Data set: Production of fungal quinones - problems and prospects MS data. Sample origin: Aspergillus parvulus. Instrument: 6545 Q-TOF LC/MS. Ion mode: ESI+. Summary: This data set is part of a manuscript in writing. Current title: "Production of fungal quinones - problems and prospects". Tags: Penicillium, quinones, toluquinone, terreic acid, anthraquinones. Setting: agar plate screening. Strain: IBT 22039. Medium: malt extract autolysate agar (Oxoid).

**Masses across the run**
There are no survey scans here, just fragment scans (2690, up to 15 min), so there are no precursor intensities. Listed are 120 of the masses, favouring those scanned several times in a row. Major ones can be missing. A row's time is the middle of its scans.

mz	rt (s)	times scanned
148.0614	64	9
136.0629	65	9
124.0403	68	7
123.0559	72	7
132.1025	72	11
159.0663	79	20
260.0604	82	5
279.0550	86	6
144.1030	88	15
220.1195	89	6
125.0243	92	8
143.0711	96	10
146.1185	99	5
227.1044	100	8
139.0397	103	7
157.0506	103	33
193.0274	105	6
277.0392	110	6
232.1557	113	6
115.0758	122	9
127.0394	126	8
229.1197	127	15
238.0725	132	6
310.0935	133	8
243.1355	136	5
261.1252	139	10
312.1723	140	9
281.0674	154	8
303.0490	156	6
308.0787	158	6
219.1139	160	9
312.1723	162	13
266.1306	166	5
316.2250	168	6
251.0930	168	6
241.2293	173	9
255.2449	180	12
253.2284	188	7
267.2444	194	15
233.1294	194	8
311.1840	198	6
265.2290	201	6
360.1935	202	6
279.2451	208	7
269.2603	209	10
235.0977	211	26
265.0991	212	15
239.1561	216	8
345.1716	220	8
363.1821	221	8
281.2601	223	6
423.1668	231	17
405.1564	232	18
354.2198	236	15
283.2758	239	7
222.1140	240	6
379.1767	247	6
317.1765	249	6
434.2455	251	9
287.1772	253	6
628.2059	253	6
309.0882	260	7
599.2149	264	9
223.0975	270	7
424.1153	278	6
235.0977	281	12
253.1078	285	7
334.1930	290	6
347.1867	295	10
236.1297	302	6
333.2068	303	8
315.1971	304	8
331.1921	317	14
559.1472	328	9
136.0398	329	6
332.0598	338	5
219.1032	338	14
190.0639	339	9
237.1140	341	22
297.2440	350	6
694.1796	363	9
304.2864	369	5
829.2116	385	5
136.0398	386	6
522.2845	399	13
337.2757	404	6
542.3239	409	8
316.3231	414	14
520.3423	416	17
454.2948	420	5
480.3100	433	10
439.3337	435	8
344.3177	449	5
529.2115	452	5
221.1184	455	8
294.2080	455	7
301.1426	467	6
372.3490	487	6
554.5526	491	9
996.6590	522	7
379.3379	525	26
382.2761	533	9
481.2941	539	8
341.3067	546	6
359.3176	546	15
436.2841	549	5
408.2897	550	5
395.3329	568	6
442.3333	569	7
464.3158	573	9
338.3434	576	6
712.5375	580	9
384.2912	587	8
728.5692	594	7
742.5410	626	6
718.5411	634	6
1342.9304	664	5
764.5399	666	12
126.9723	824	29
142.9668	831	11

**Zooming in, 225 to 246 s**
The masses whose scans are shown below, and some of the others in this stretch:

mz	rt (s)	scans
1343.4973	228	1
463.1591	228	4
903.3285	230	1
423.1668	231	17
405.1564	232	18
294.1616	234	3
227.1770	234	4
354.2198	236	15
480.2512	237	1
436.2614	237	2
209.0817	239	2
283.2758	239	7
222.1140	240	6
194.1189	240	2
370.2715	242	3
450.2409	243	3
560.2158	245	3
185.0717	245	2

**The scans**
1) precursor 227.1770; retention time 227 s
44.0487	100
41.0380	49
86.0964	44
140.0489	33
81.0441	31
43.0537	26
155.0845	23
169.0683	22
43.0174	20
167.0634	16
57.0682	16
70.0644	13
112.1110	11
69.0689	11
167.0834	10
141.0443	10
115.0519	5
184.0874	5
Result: The ion is C12H23N2O2+. Likely class: Carboxylic acids and derivatives.
Chance of each structure: Leucylleucine, CC(C)CC(N)C(=O)NC(CC(C)C)C(=O)O as [M+H-H2O]+, p=0.29 | Cyclo-(Leu-Ile), CCC(C)C1N=C(O)C(CC(C)C)N=C1O as [M+H]+, p=0.04 | not listed, p=0.67

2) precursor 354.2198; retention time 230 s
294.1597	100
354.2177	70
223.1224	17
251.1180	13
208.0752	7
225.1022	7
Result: C21H28N3O2+; most likely C21H27N3O2 as [M+H]+. No structure assigned. Likely class: Ergoline and derivatives.
Chance of each structure for C21H27N3O2 [M+H]+: CC(C)OC(C)NC(=O)C1C=C2c3cccc4[nH]cc(c34)CC2N(C)C1 (in silico), p=0.21 | not listed, p=0.79

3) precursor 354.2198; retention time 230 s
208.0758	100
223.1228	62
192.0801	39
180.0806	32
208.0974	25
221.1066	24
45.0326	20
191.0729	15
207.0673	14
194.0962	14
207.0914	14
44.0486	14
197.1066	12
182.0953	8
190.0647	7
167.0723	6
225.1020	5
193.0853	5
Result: Fragments: 223.1228 C15H15N2+, 192.0801 C14H10N+, 180.0806 C13H10N+. C21H28N3O2+; most likely C21H27N3O2 as [M+H]+. No structure assigned. Likely class: Ergoline and derivatives.
Chance of each structure for C21H27N3O2 [M+H]+: CC(C)C(CO)NC(=O)C1C=C2c3cccc4[nH]cc(c34)CC2N(C)C1 (in silico), p=0.14 | CC(O)CC(C)NC(=O)C1C=C2c3cccc4[nH]cc(c34)CC2N(C)C1 (in silico), p=0.03 | not listed, p=0.83

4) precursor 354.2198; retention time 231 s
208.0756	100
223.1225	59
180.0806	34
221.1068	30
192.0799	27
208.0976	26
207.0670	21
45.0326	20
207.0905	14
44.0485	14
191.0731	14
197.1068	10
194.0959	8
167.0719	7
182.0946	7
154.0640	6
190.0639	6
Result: Peaks explained: 223.1225 C15H15N2+, 221.1068 C15H13N2+, 208.0756 C14H10NO+, 192.0799 C14H10N+, 180.0806 C13H10N+, 45.0326 C2H5O+. C21H28N3O2+; most likely C21H27N3O2 as [M+H]+. No structure assigned. Likely class: Ergoline and derivatives.
Chance of each structure for C21H27N3O2 [M+H]+: CC(C)C(CO)NC(=O)C1C=C2c3cccc4[nH]cc(c34)CC2N(C)C1 (in silico), p=0.14 | CC(O)CC(C)NC(=O)C1C=C2c3cccc4[nH]cc(c34)CC2N(C)C1 (in silico), p=0.03 | not listed, p=0.83

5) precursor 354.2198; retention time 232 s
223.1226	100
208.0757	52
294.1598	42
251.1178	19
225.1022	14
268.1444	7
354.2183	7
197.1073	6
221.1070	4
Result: C21H28N3O2+; most likely C21H27N3O2 as [M+H]+. No structure assigned. Likely class: Ergoline and derivatives.
Chance of each structure for C21H27N3O2 [M+H]+: CC(C)OC(C)NC(=O)C1C=C2c3cccc4[nH]cc(c34)CC2N(C)C1 (in silico), p=0.12 | CCCOC(C)NC(=O)C1C=C2c3cccc4[nH]cc(c34)CC2N(C)C1 (in silico), p=0.06 | not listed, p=0.82

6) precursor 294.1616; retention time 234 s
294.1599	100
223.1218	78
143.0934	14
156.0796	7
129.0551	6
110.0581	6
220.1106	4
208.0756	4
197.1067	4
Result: Best ion formula, uncertain: C18H20N3O+. May be an in-source fragment.

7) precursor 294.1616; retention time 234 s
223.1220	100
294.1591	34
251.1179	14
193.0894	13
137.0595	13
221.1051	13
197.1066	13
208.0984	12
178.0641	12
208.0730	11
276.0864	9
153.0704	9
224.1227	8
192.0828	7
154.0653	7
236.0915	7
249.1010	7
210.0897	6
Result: Best ion formula, uncertain: C18H20N3O+. May be an in-source fragment.

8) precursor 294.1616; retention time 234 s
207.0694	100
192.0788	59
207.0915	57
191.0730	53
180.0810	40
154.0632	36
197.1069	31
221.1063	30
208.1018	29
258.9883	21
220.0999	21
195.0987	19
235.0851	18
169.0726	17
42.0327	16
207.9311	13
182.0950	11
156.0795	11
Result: Best ion formula, uncertain: C18H20N3O+. May be an in-source fragment.

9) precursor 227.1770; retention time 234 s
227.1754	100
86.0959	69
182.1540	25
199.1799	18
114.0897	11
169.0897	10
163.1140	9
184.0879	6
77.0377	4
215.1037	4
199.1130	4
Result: C12H23N2O2+; most likely C12H22N2O2 as [M+H]+. No structure assigned. Likely class: Carboxylic acids and derivatives. This scan alone may not settle the call.
Chance of each structure for C12H22N2O2 [M+H]+: Cyclo(L-leucyl-leucyl), CC(C)CC1NC(=O)C(CC(C)C)NC1=O, p=0.30 | Cyclo-(Leu-Ile), CCC(C)C1N=C(O)C(CC(C)C)N=C1O, p=0.09 | cyclo(L-isoleucyl-isoleucyl), CCC(C)C1NC(=O)C(C(C)CC)NC1=O, p=0.05 | not listed, p=0.56

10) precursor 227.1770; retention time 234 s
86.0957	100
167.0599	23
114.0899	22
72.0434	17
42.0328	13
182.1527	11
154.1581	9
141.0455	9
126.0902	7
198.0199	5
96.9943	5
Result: C12H23N2O2+; most likely C12H22N2O2 as [M+H]+. No structure assigned. Likely class: Carboxylic acids and derivatives.
Chance of each structure for C12H22N2O2 [M+H]+: Cyclo(L-leucyl-leucyl), CC(C)CC1NC(=O)C(CC(C)C)NC1=O, p=0.33 | Cyclo-(Leu-Ile), CCC(C)C1N=C(O)C(CC(C)C)N=C1O, p=0.10 | cyclo(L-isoleucyl-isoleucyl), CCC(C)C1NC(=O)C(C(C)CC)NC1=O, p=0.06 | not listed, p=0.51

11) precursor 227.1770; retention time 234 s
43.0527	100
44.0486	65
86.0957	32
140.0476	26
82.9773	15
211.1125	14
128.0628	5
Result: The ion is C12H23N2O2+. This scan alone may not settle the call. Some main peaks are unassigned, so the spectrum may be mixed.

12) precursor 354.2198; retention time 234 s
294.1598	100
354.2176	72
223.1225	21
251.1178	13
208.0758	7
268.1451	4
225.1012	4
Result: Peaks explained: 251.1178 C16H15N2O+, 225.1012 C14H13N2O+, 223.1225 C15H15N2+. C21H28N3O2+; most likely C21H27N3O2 as [M+H]+. No structure assigned. Likely class: Ergoline and derivatives.
Chance of each structure for C21H27N3O2 [M+H]+: CC(C)OC(C)NC(=O)C1C=C2c3cccc4[nH]cc(c34)CC2N(C)C1 (in silico), p=0.21 | not listed, p=0.79

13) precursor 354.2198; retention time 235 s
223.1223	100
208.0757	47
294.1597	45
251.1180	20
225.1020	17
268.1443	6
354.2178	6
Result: C21H28N3O2+; most likely C21H27N3O2 as [M+H]+. No structure assigned. Likely class: Ergoline and derivatives.
Chance of each structure for C21H27N3O2 [M+H]+: CC(C)OC(C)NC(=O)C1C=C2c3cccc4[nH]cc(c34)CC2N(C)C1 (in silico), p=0.12 | CCCOC(C)NC(=O)C1C=C2c3cccc4[nH]cc(c34)CC2N(C)C1 (in silico), p=0.06 | not listed, p=0.82

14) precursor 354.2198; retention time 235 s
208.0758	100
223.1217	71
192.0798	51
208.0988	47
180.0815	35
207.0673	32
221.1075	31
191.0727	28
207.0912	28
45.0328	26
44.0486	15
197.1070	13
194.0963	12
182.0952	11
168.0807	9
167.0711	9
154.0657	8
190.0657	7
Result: C21H28N3O2+; most likely C21H27N3O2 as [M+H]+. No structure assigned. Likely class: Ergoline and derivatives.
Chance of each structure for C21H27N3O2 [M+H]+: CC(C)C(CO)NC(=O)C1C=C2c3cccc4[nH]cc(c34)CC2N(C)C1 (in silico), p=0.14 | CC(O)CC(C)NC(=O)C1C=C2c3cccc4[nH]cc(c34)CC2N(C)C1 (in silico), p=0.03 | not listed, p=0.83

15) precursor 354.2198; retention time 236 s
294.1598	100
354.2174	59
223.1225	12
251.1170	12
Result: Assigned product ions: 251.1170 C16H15N2O+, 223.1225 C15H15N2+. C21H28N3O2+; most likely C21H27N3O2 as [M+H]+. No structure assigned. Likely class: Ergoline and derivatives.
Chance of each structure for C21H27N3O2 [M+H]+: CC(C)OC(C)NC(=O)C1C=C2c3cccc4[nH]cc(c34)CC2N(C)C1 (in silico), p=0.21 | not listed, p=0.79

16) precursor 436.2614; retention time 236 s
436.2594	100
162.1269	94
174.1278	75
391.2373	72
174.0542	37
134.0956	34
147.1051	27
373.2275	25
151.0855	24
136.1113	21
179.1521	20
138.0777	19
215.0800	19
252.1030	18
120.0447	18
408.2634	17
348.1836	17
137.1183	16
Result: Best ion formula, uncertain: C26H34N3O3+.

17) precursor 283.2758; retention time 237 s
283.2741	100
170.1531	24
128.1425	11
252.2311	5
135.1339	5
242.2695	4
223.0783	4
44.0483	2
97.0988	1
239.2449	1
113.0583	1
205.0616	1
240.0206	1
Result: C17H35N2O+; most likely C17H34N2O as [M+H]+. No structure assigned.

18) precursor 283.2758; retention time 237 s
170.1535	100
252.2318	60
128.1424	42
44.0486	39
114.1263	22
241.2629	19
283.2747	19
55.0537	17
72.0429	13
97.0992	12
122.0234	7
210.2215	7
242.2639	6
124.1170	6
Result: C17H35N2O+; most likely C17H34N2O as [M+H]+. No structure assigned.

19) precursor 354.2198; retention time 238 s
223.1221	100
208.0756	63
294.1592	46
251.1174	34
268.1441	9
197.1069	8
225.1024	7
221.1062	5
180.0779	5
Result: C21H28N3O2+; most likely C21H27N3O2 as [M+H]+. No structure assigned. Likely class: Ergoline and derivatives.
Chance of each structure for C21H27N3O2 [M+H]+: CC(C)OC(C)NC(=O)C1C=C2c3cccc4[nH]cc(c34)CC2N(C)C1 (in silico), p=0.12 | CCCOC(C)NC(=O)C1C=C2c3cccc4[nH]cc(c34)CC2N(C)C1 (in silico), p=0.06 | not listed, p=0.82

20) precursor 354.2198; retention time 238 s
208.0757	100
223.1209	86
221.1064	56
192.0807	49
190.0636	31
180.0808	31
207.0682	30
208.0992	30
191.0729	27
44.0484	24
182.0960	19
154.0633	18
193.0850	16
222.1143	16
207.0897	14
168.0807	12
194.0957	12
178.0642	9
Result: Peaks explained: 223.1209 C15H15N2+, 221.1064 C15H13N2+, 208.0757 C14H10NO+, 192.0807 C14H10N+. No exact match. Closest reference: Methylergonovine, CCC(CO)NC(=O)C1C=C2c3cccc4[nH]cc(c34)CC2N(C)C1 ([M+H]+ 340.2020), shifted by +14.0157 (+CH2). That gives C21H27N3O2 ([M+H]+). The link is tentative.

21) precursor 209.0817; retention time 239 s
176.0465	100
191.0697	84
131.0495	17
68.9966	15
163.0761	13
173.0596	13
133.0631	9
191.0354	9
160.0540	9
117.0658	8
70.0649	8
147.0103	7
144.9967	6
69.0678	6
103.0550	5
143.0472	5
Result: C11H13O4+; most likely C11H12O4 as [M+H]+. No structure assigned.

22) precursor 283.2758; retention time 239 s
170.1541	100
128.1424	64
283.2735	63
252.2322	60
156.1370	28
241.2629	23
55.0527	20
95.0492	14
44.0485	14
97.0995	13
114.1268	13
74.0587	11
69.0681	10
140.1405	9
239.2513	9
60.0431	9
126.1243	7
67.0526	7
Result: C17H35N2O+; most likely C17H34N2O as [M+H]+. No structure assigned.

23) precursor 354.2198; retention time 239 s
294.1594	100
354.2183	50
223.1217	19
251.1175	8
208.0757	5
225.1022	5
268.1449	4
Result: Fragments: 251.1175 C16H15N2O+, 223.1217 C15H15N2+, 208.0757 C14H10NO+. C21H28N3O2+; most likely C21H27N3O2 as [M+H]+. No structure assigned. Likely class: Ergoline and derivatives.
Chance of each structure for C21H27N3O2 [M+H]+: CC(C)OC(C)NC(=O)C1C=C2c3cccc4[nH]cc(c34)CC2N(C)C1 (in silico), p=0.21 | not listed, p=0.79

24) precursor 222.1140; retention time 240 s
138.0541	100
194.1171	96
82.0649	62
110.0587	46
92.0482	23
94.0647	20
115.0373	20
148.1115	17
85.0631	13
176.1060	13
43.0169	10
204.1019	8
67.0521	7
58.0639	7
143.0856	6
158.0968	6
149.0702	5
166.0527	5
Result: Fragment formulas: 194.1171 C11H16NO2+, 138.0541 C7H8NO2+, 110.0587 C6H8NO+, 82.0649 C5H8N+. The ion is C12H16NO3+.

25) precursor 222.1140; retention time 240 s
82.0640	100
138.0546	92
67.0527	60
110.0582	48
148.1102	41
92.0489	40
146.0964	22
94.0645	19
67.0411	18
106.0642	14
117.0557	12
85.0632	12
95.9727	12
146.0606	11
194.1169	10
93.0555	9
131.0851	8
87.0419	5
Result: C12H16NO3+; most likely C12H15NO3 as [M+H]+. No structure assigned.

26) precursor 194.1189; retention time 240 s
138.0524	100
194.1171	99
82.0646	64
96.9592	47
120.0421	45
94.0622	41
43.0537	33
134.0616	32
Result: The ion is C11H16NO2+. This scan alone may not settle the call. Some main peaks are unassigned, so the spectrum may be mixed.

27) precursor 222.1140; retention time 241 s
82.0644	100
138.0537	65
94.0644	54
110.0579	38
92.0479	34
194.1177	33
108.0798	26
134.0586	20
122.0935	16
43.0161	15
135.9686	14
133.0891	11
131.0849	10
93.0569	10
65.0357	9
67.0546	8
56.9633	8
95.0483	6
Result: C12H16NO3+; most likely C12H15NO3 as [M+H]+. No structure assigned.

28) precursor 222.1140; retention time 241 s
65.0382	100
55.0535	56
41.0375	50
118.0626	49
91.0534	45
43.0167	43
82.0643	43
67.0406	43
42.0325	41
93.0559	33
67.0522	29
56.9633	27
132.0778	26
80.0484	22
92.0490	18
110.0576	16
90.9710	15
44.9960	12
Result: Peaks explained: 65.0382 C5H5+, 55.0535 C4H7+, 41.0375 C3H5+. C12H16NO3+; most likely C12H15NO3 as [M+H]+. No structure assigned.

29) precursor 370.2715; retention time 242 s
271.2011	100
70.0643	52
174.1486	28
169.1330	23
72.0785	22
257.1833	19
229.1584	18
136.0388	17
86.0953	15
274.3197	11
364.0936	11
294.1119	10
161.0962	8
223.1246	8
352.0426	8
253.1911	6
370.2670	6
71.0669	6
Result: C19H36N3O4+; most likely C19H35N3O4 as [M+H]+. No structure assigned. This scan alone may not settle the call.

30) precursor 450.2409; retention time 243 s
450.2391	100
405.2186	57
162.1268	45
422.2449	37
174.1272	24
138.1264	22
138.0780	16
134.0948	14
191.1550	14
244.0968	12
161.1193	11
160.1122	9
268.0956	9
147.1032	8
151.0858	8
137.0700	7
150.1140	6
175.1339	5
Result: C26H32N3O4+; most likely C26H31N3O4 as [M+H]+. No structure assigned. Likely class: Carboxylic acids and derivatives.
Chance of each structure for C26H31N3O4 [M+H]+: Cycloexpansamine A, CC1(C)CC(=O)c2c(O)ccc3c2N1C(=O)C31CC23CN4CCCC4(CC2C1(C)C)C(=O)N3, p=0.12 | not listed, p=0.88

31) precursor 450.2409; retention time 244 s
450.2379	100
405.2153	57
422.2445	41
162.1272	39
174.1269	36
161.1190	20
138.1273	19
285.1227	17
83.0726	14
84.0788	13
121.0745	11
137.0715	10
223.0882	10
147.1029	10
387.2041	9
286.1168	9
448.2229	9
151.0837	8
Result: Peaks explained: 405.2153 C25H29N2O3+, 285.1227 C16H17N2O3+, 174.1269 C12H16N+, 162.1272 C11H16N+, 138.1273 C9H16N+, 121.0745 C7H9N2+. C26H32N3O4+; most likely C26H31N3O4 as [M+H]+. No structure assigned.
Chance of each structure for C26H31N3O4 [M+H]+: Cycloexpansamine A, CC1(C)CC(=O)c2c(O)ccc3c2N1C(=O)C31CC23CN4CCCC4(CC2C1(C)C)C(=O)N3, p=0.12 | not listed, p=0.88

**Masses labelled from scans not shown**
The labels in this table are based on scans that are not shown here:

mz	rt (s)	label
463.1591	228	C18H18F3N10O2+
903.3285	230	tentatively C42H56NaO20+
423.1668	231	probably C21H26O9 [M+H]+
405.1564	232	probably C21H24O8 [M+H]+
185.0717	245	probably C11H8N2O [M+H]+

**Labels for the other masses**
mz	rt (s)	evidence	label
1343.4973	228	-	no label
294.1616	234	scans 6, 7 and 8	tentatively C18H20N3O+
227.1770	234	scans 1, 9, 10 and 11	probably C12H22N2O2 [M+H]+
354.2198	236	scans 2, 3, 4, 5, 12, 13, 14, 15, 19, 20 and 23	probably C21H27N3O2 [M+H]+
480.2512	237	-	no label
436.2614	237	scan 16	tentatively C26H34N3O3+
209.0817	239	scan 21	probably C11H12O4 [M+H]+
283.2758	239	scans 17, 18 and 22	probably C17H34N2O [M+H]+
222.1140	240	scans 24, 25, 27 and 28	probably C12H15NO3 [M+H]+
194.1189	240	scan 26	probably C11H16NO2+ (the spectrum may be mixed)
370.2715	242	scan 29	probably C19H35N3O4 [M+H]+
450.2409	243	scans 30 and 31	probably C26H31N3O4 [M+H]+
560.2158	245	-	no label